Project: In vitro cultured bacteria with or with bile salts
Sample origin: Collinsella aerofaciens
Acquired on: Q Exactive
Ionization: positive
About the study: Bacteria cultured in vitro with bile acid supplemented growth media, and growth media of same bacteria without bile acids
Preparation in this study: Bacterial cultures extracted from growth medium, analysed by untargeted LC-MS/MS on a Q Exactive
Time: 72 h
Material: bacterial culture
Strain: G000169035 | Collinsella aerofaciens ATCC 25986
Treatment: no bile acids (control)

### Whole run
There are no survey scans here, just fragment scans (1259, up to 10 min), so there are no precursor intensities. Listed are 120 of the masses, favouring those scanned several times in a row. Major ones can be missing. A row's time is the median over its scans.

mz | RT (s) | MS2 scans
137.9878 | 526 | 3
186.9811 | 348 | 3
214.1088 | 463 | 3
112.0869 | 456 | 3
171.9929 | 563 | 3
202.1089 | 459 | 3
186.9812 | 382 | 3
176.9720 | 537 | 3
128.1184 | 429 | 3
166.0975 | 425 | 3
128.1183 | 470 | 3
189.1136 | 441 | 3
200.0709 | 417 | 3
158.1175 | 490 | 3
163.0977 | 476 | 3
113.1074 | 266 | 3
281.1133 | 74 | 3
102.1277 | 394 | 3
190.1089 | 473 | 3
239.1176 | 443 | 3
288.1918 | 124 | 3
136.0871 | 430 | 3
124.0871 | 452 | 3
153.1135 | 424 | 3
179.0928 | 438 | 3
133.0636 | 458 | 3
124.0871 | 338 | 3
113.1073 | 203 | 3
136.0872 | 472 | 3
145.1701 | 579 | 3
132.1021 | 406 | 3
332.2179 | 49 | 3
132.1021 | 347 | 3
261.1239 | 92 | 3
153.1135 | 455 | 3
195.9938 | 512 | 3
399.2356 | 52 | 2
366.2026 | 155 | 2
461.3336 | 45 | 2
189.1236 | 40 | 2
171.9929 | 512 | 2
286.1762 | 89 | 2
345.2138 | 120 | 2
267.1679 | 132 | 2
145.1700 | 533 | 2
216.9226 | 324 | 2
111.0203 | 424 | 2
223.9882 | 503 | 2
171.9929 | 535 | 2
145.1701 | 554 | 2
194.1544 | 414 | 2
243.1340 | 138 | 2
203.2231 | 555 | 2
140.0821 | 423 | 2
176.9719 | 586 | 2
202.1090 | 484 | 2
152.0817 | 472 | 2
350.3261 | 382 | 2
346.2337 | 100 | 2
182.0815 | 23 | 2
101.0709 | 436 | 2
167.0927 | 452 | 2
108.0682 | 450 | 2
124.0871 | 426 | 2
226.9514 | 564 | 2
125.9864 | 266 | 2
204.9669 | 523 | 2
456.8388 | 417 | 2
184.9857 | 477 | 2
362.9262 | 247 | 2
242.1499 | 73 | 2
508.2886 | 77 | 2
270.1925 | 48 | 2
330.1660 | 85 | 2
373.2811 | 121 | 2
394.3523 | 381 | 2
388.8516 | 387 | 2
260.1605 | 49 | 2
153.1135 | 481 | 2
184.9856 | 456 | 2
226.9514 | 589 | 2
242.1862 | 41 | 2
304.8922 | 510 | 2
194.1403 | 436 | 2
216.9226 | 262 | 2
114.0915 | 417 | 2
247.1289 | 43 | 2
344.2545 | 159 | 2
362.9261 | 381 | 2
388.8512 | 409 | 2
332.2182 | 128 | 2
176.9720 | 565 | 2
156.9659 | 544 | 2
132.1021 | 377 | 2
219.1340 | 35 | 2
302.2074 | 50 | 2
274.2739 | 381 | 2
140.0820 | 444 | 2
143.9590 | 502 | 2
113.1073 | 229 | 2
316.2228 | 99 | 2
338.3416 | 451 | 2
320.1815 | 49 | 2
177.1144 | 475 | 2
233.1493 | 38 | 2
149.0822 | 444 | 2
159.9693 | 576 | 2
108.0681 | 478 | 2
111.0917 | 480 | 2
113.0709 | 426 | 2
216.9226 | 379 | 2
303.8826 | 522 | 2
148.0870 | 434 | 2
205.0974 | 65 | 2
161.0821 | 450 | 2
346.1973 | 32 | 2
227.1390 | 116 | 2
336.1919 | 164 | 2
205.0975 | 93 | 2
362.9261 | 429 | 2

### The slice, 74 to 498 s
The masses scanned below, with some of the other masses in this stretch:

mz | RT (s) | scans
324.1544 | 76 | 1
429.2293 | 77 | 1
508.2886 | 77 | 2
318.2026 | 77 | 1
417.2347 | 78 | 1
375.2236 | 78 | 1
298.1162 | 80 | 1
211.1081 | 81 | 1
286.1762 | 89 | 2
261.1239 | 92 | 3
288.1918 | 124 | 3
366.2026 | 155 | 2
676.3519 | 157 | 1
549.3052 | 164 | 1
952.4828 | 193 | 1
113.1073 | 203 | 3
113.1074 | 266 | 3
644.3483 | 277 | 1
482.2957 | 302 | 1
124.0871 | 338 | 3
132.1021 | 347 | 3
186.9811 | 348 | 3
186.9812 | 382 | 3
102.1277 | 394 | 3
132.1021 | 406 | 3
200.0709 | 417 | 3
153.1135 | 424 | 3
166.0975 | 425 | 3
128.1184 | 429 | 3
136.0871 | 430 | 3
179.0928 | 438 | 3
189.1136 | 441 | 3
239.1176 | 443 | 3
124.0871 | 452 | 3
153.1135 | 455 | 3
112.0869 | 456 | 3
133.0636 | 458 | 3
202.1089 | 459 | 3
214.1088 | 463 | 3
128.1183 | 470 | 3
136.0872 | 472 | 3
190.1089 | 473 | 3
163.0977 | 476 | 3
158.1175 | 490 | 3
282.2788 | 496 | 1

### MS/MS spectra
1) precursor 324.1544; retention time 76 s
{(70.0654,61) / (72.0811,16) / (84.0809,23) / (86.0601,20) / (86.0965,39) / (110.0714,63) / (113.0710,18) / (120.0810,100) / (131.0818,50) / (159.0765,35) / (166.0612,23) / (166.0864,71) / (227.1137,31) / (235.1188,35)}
C15H22N3O5+; most likely C15H21N3O5 as [M+H]+. No structure assigned.
Fragment ions:
166.0864 C9H12NO2+
166.0612 C7H8N3O2+
159.0765 C6H11N2O3+
131.0818 C5H11N2O2+
120.0810 C8H10N+
113.0710 C5H9N2O+
110.0714 C5H8N3+
86.0965 C5H12N+
86.0601 C4H8NO+
84.0809 C5H10N+
72.0811 C4H10N+
70.0654 C4H8N+
Candidates for C15H21N3O5 [M+H]+, with the chance of each:
Ala-Ser-Phe, CC(N)C(=O)NC(CO)C(=O)NC(Cc1ccccc1)C(=O)O 22%
Gly-Thr-Phe, CC(O)C(NC(=O)CN)C(=O)NC(Cc1ccccc1)C(=O)O 3%
none of these 75%

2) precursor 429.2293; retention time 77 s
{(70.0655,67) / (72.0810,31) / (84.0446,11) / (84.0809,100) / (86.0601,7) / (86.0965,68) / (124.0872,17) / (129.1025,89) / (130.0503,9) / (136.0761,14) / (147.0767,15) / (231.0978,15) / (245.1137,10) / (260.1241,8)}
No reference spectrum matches. Formula: undetermined. Fragments with one fitting formula: 147.0767 C5H11N2O3+, 136.0761 C8H10NO+, 130.0503 C5H8NO3+, 129.1025 C6H13N2O+, 124.0872 C6H10N3+, 86.0965 C5H12N+, 86.0601 C4H8NO+, 84.0809 C5H10N+, 84.0446 C4H6NO+, 72.0810 C4H10N+, 70.0655 C4H8N+.

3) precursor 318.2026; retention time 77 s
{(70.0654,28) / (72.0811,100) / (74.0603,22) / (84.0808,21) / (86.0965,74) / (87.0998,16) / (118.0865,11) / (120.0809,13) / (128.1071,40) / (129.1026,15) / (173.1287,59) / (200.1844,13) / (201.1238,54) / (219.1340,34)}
C14H28N3O5+; most likely C14H27N3O5 as [M+H]+. No structure assigned.
Fragment ions:
219.1340 C9H19N2O4+
201.1238 C9H17N2O3+
173.1287 C8H17N2O2+
129.1026 C6H13N2O+
128.1071 C7H14NO+
120.0809 C8H10N+
118.0865 C5H12NO2+
86.0965 C5H12N+
84.0808 C5H10N+
74.0603 C3H8NO+
72.0811 C4H10N+
70.0654 C4H8N+
Candidates for C14H27N3O5 [M+H]+, with the chance of each:
Val-Thr-Val, CC(C)C(N)C(=O)NC(C(=O)NC(C(=O)O)C(C)C)C(C)O 26%
none of these 74%

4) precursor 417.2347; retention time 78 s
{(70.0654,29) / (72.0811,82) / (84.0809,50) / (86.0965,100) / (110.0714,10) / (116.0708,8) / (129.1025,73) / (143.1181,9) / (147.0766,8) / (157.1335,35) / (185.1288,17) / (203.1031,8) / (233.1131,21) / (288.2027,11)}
C18H33N4O7+; most likely C18H32N4O7 as [M+H]+. No structure assigned.
Fragment ions:
233.1131 C9H17N2O5+
203.1031 C8H15N2O4+
185.1288 C9H17N2O2+
157.1335 C8H17N2O+
147.0766 C5H11N2O3+
143.1181 C7H15N2O+
129.1025 C6H13N2O+
116.0708 C5H10NO2+
110.0714 C5H8N3+
86.0965 C5H12N+
84.0809 C5H10N+
72.0811 C4H10N+
70.0654 C4H8N+

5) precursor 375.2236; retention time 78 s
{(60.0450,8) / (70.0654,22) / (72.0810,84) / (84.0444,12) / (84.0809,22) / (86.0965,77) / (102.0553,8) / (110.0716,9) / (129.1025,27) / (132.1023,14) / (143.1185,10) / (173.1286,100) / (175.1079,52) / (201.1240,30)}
C16H31N4O6+; most likely C16H30N4O6 as [M+H]+. No structure assigned. Class: Polypeptides.
Fragment ions:
201.1240 C9H17N2O3+
175.1079 C7H15N2O3+
173.1286 C8H17N2O2+
143.1185 C7H15N2O+
132.1023 C6H14NO2+
129.1025 C6H13N2O+
110.0716 C5H8N3+
102.0553 C4H8NO2+
86.0965 C5H12N+
84.0809 C5H10N+
84.0444 C4H6NO+
72.0810 C4H10N+
70.0654 C4H8N+
60.0450 C2H6NO+

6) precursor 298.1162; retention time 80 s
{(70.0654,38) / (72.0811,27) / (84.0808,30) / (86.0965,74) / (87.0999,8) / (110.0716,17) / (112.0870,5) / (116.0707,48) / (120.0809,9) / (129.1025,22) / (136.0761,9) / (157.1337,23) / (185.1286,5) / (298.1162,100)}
Ion formula C14H17N3NaO3+; adduct and structure open. Class: Carboxylic acids and derivatives. This ion alone may not settle the call.
Fragment ions:
298.1162 C14H17N3NaO3+ precursor
136.0761 C8H10NO+
129.1025 C6H13N2O+
120.0809 C8H10N+
116.0707 C5H10NO2+
112.0870 C5H10N3+
110.0716 C5H8N3+
86.0965 C5H12N+
84.0808 C5H10N+
72.0811 C4H10N+
70.0654 C4H8N+

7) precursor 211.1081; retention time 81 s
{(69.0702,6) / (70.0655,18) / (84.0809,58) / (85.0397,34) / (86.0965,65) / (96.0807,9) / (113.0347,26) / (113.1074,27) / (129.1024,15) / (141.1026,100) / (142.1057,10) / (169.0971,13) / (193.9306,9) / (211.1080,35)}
Ion formula C10H15N2O3+; adduct and structure open.
Fragment ions:
211.1080 C10H15N2O3+ precursor
169.0971 C8H13N2O2+
141.1026 C7H13N2O+
129.1024 C6H13N2O+
113.1074 C6H13N2+
113.0347 C4H5N2O2+
96.0807 C6H10N+
86.0965 C5H12N+
85.0397 C3H5N2O+
84.0809 C5H10N+
70.0655 C4H8N+
69.0702 C5H9+

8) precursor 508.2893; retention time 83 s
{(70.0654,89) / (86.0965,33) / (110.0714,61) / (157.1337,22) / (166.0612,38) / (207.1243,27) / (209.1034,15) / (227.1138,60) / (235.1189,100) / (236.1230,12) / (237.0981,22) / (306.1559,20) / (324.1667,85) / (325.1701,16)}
C23H38N7O6+; most likely C23H37N7O6 as [M+H]+. No structure assigned. Class: Polypeptides.
Fragment ions:
324.1667 C14H22N5O4+
306.1559 C14H20N5O3+
237.0981 C10H13N4O3+
235.1189 C11H15N4O2+
227.1138 C9H15N4O3+
209.1034 C9H13N4O2+
207.1243 C10H15N4O+
166.0612 C7H8N3O2+
157.1337 C8H17N2O+
110.0714 C5H8N3+
86.0965 C5H12N+
70.0654 C4H8N+
Candidates for C23H37N7O6 [M+H]+, with the chance of each:
CC(C)CC(NC(=O)C(C)N)C(=O)N1CCCC1C(=O)NC(Cc1c[nH]cn1)C(=O)NC(C)C(=O)O 28%
CCC(C)C(NC(=O)C(C)N)C(=O)N1CCCC1C(=O)NC(Cc1cnc[nH]1)C(=O)NC(C)C(=O)O (in silico) 8%
none of these 64%

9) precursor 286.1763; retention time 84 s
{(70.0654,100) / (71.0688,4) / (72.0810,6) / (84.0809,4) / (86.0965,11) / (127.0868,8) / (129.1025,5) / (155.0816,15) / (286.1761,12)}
C13H24N3O4+; most likely C13H23N3O4 as [M+H]+. No structure assigned.
Fragment ions:
286.1761 C13H24N3O4+ precursor
155.0816 C7H11N2O2+
129.1025 C6H13N2O+
127.0868 C6H11N2O+
86.0965 C5H12N+
72.0810 C4H10N+
70.0654 C4H8N+
Candidates for C13H23N3O4 [M+H]+, with the chance of each:
Gly-Pro-Ile, CCC(C)C(NC(=O)C1CCCN1C(=O)CN)C(=O)O 16%
Gly-Pro-Leu, CC(C)CC(NC(=O)C1CCCN1C(=O)CN)C(=O)O 10%
none of these 74%

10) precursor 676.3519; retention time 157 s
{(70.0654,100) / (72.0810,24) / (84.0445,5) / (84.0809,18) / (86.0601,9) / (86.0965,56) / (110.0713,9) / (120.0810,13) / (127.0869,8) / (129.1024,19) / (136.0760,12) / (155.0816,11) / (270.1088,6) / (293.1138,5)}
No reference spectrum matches. Formula: undetermined. Fragments with one fitting formula: 155.0816 C7H11N2O2+, 136.0760 C8H10NO+, 129.1024 C6H13N2O+, 127.0869 C6H11N2O+, 120.0810 C8H10N+, 110.0713 C5H8N3+, 86.0965 C5H12N+, 86.0601 C4H8NO+, 84.0809 C5H10N+, 84.0445 C4H6NO+, 72.0810 C4H10N+, 70.0654 C4H8N+.

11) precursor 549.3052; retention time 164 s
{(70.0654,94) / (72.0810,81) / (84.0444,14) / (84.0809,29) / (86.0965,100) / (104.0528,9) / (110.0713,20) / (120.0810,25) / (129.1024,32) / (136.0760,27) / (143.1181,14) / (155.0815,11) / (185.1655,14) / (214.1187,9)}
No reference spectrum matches. Formula: undetermined. Fragments with one fitting formula: 155.0815 C7H11N2O2+, 143.1181 C7H15N2O+, 136.0760 C8H10NO+, 129.1024 C6H13N2O+, 120.0810 C8H10N+, 110.0713 C5H8N3+, 86.0965 C5H12N+, 84.0809 C5H10N+, 84.0444 C4H6NO+, 72.0810 C4H10N+, 70.0654 C4H8N+.

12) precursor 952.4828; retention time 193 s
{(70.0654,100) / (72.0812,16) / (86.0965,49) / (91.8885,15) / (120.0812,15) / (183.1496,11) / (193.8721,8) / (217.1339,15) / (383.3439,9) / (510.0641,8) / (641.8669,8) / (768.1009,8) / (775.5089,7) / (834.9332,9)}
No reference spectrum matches. Formula: undetermined. Fragments with one fitting formula: 120.0812 C8H10N+, 86.0965 C5H12N+, 72.0812 C4H10N+, 70.0654 C4H8N+.

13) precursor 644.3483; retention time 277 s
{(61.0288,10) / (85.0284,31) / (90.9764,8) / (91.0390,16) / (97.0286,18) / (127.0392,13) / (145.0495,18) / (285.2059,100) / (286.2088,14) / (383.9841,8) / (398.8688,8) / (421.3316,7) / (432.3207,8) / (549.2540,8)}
Best ion formula, uncertain: C28H54NO15+.
Fragment ions:
549.2540 C25H41O13+
421.3316 C26H45O4+
285.2059 C16H29O4+
145.0495 C6H9O4+
127.0392 C6H7O3+
97.0286 C5H5O2+
91.0390 C3H7O3+
85.0284 C4H5O2+
61.0288 C2H5O2+

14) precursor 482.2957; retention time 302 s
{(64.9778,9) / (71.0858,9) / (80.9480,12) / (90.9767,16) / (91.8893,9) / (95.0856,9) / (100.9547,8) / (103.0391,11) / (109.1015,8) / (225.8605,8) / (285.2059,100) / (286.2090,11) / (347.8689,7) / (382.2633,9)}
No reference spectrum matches. Candidate ion formulas, none certain: C22H44NO10+, score 0.10. Fragments with one fitting formula: 109.1015 C8H13+, 103.0391 C4H7O3+, 95.0856 C7H11+, 71.0858 C5H11+.

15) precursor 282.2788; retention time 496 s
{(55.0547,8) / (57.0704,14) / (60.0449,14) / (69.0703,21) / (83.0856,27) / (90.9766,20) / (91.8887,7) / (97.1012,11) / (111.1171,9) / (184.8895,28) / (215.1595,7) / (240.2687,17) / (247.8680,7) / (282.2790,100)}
Ion formula C18H36NO+; adduct and structure open.
Fragment ions:
282.2790 C18H36NO+ precursor
240.2687 C16H34N+
111.1171 C8H15+
97.1012 C7H13+
83.0856 C6H11+
69.0703 C5H9+
60.0449 C2H6NO+
57.0704 C4H9+
55.0547 C4H7+

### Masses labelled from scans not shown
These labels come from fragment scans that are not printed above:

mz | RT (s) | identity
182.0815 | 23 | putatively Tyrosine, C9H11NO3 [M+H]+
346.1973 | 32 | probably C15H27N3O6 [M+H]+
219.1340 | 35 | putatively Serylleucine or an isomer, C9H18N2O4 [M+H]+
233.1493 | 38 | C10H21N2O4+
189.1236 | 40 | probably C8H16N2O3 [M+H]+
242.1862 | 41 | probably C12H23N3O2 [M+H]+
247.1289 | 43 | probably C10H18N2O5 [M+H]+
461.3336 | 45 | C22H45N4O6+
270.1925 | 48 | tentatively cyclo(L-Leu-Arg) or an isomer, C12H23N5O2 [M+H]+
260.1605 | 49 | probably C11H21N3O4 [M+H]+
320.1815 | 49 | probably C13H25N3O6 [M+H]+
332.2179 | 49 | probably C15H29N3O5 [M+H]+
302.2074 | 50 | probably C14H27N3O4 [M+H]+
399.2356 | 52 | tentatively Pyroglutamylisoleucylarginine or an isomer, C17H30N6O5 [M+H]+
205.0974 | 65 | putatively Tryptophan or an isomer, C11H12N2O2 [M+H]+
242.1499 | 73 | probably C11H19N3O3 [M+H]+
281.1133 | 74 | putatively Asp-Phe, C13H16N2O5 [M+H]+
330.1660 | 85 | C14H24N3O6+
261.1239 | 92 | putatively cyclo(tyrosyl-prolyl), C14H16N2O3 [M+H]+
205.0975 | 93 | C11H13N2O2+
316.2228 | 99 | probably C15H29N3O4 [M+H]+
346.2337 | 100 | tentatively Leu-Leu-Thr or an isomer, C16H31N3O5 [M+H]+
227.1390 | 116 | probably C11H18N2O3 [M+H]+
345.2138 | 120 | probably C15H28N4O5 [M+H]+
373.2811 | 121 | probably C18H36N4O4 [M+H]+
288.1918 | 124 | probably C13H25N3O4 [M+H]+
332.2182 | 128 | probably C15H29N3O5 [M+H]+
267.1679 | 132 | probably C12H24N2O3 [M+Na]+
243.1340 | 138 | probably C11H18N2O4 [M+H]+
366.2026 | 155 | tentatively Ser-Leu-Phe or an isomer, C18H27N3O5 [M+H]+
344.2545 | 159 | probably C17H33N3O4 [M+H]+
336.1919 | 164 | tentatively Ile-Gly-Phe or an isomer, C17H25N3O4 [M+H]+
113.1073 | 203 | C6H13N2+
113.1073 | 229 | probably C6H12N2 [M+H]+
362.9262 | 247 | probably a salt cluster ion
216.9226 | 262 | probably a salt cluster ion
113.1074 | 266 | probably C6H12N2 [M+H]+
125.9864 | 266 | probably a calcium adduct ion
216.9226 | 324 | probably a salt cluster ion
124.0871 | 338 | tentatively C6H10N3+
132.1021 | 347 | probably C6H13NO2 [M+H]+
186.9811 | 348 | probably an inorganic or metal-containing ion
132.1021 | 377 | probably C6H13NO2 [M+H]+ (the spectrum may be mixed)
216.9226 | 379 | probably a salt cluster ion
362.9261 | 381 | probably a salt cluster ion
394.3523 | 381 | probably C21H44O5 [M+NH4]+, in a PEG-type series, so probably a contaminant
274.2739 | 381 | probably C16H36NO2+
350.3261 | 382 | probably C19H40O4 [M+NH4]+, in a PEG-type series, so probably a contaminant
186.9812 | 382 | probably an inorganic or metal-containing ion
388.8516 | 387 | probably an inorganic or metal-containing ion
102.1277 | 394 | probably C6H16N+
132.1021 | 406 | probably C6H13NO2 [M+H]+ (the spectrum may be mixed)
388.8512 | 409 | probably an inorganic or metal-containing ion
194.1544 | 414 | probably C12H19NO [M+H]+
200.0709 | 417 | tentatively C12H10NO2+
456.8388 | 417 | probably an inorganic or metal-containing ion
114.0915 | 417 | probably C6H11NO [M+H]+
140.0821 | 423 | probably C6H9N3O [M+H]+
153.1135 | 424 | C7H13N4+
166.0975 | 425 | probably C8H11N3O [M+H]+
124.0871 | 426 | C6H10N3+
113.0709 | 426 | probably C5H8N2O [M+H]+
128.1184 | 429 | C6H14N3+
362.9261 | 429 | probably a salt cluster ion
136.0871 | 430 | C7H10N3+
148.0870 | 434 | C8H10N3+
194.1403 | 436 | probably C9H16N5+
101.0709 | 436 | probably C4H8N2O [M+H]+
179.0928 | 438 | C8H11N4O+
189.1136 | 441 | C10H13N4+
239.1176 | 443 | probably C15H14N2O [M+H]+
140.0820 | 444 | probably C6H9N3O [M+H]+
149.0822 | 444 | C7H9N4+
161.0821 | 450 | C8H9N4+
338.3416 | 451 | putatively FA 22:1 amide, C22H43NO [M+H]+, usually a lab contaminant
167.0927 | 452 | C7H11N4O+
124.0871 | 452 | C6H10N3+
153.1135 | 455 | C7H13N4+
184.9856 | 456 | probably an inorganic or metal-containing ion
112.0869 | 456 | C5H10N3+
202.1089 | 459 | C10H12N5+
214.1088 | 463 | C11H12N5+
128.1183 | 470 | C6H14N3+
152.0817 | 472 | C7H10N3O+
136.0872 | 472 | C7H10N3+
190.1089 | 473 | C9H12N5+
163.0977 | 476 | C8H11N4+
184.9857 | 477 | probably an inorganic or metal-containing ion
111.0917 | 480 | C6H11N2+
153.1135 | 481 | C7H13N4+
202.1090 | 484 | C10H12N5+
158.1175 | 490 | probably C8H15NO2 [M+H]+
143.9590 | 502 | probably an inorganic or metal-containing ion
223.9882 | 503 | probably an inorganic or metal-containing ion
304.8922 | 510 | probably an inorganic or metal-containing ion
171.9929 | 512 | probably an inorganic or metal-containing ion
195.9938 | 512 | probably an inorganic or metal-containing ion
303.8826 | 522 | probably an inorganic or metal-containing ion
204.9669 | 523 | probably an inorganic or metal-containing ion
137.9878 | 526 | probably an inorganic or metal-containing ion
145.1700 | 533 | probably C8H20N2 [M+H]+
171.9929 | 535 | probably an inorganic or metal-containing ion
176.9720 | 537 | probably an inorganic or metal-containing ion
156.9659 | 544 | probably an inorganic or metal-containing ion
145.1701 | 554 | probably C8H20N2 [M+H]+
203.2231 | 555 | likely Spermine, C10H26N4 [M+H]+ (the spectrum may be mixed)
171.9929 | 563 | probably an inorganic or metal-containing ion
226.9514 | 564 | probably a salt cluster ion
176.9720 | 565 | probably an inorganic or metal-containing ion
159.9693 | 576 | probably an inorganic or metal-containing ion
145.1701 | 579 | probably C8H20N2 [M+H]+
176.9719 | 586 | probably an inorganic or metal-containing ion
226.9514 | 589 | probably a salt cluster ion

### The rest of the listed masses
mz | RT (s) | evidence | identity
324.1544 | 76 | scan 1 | probably C15H21N3O5 [M+H]+
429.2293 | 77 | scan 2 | unassigned
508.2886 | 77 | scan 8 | probably C23H37N7O6 [M+H]+
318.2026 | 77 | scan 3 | probably C14H27N3O5 [M+H]+
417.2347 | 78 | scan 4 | probably C18H32N4O7 [M+H]+
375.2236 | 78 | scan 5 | probably C16H30N4O6 [M+H]+
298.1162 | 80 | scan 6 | probably C14H17N3NaO3+
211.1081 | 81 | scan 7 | C10H15N2O3+
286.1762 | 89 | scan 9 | probably C13H23N3O4 [M+H]+
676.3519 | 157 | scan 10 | unassigned
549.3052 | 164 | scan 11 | unassigned
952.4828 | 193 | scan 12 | unassigned
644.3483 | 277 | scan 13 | tentatively C28H54NO15+
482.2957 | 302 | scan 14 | unassigned
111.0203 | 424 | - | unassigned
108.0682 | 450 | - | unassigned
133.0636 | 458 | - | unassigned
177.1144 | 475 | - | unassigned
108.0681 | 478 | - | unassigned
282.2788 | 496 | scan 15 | C18H36NO+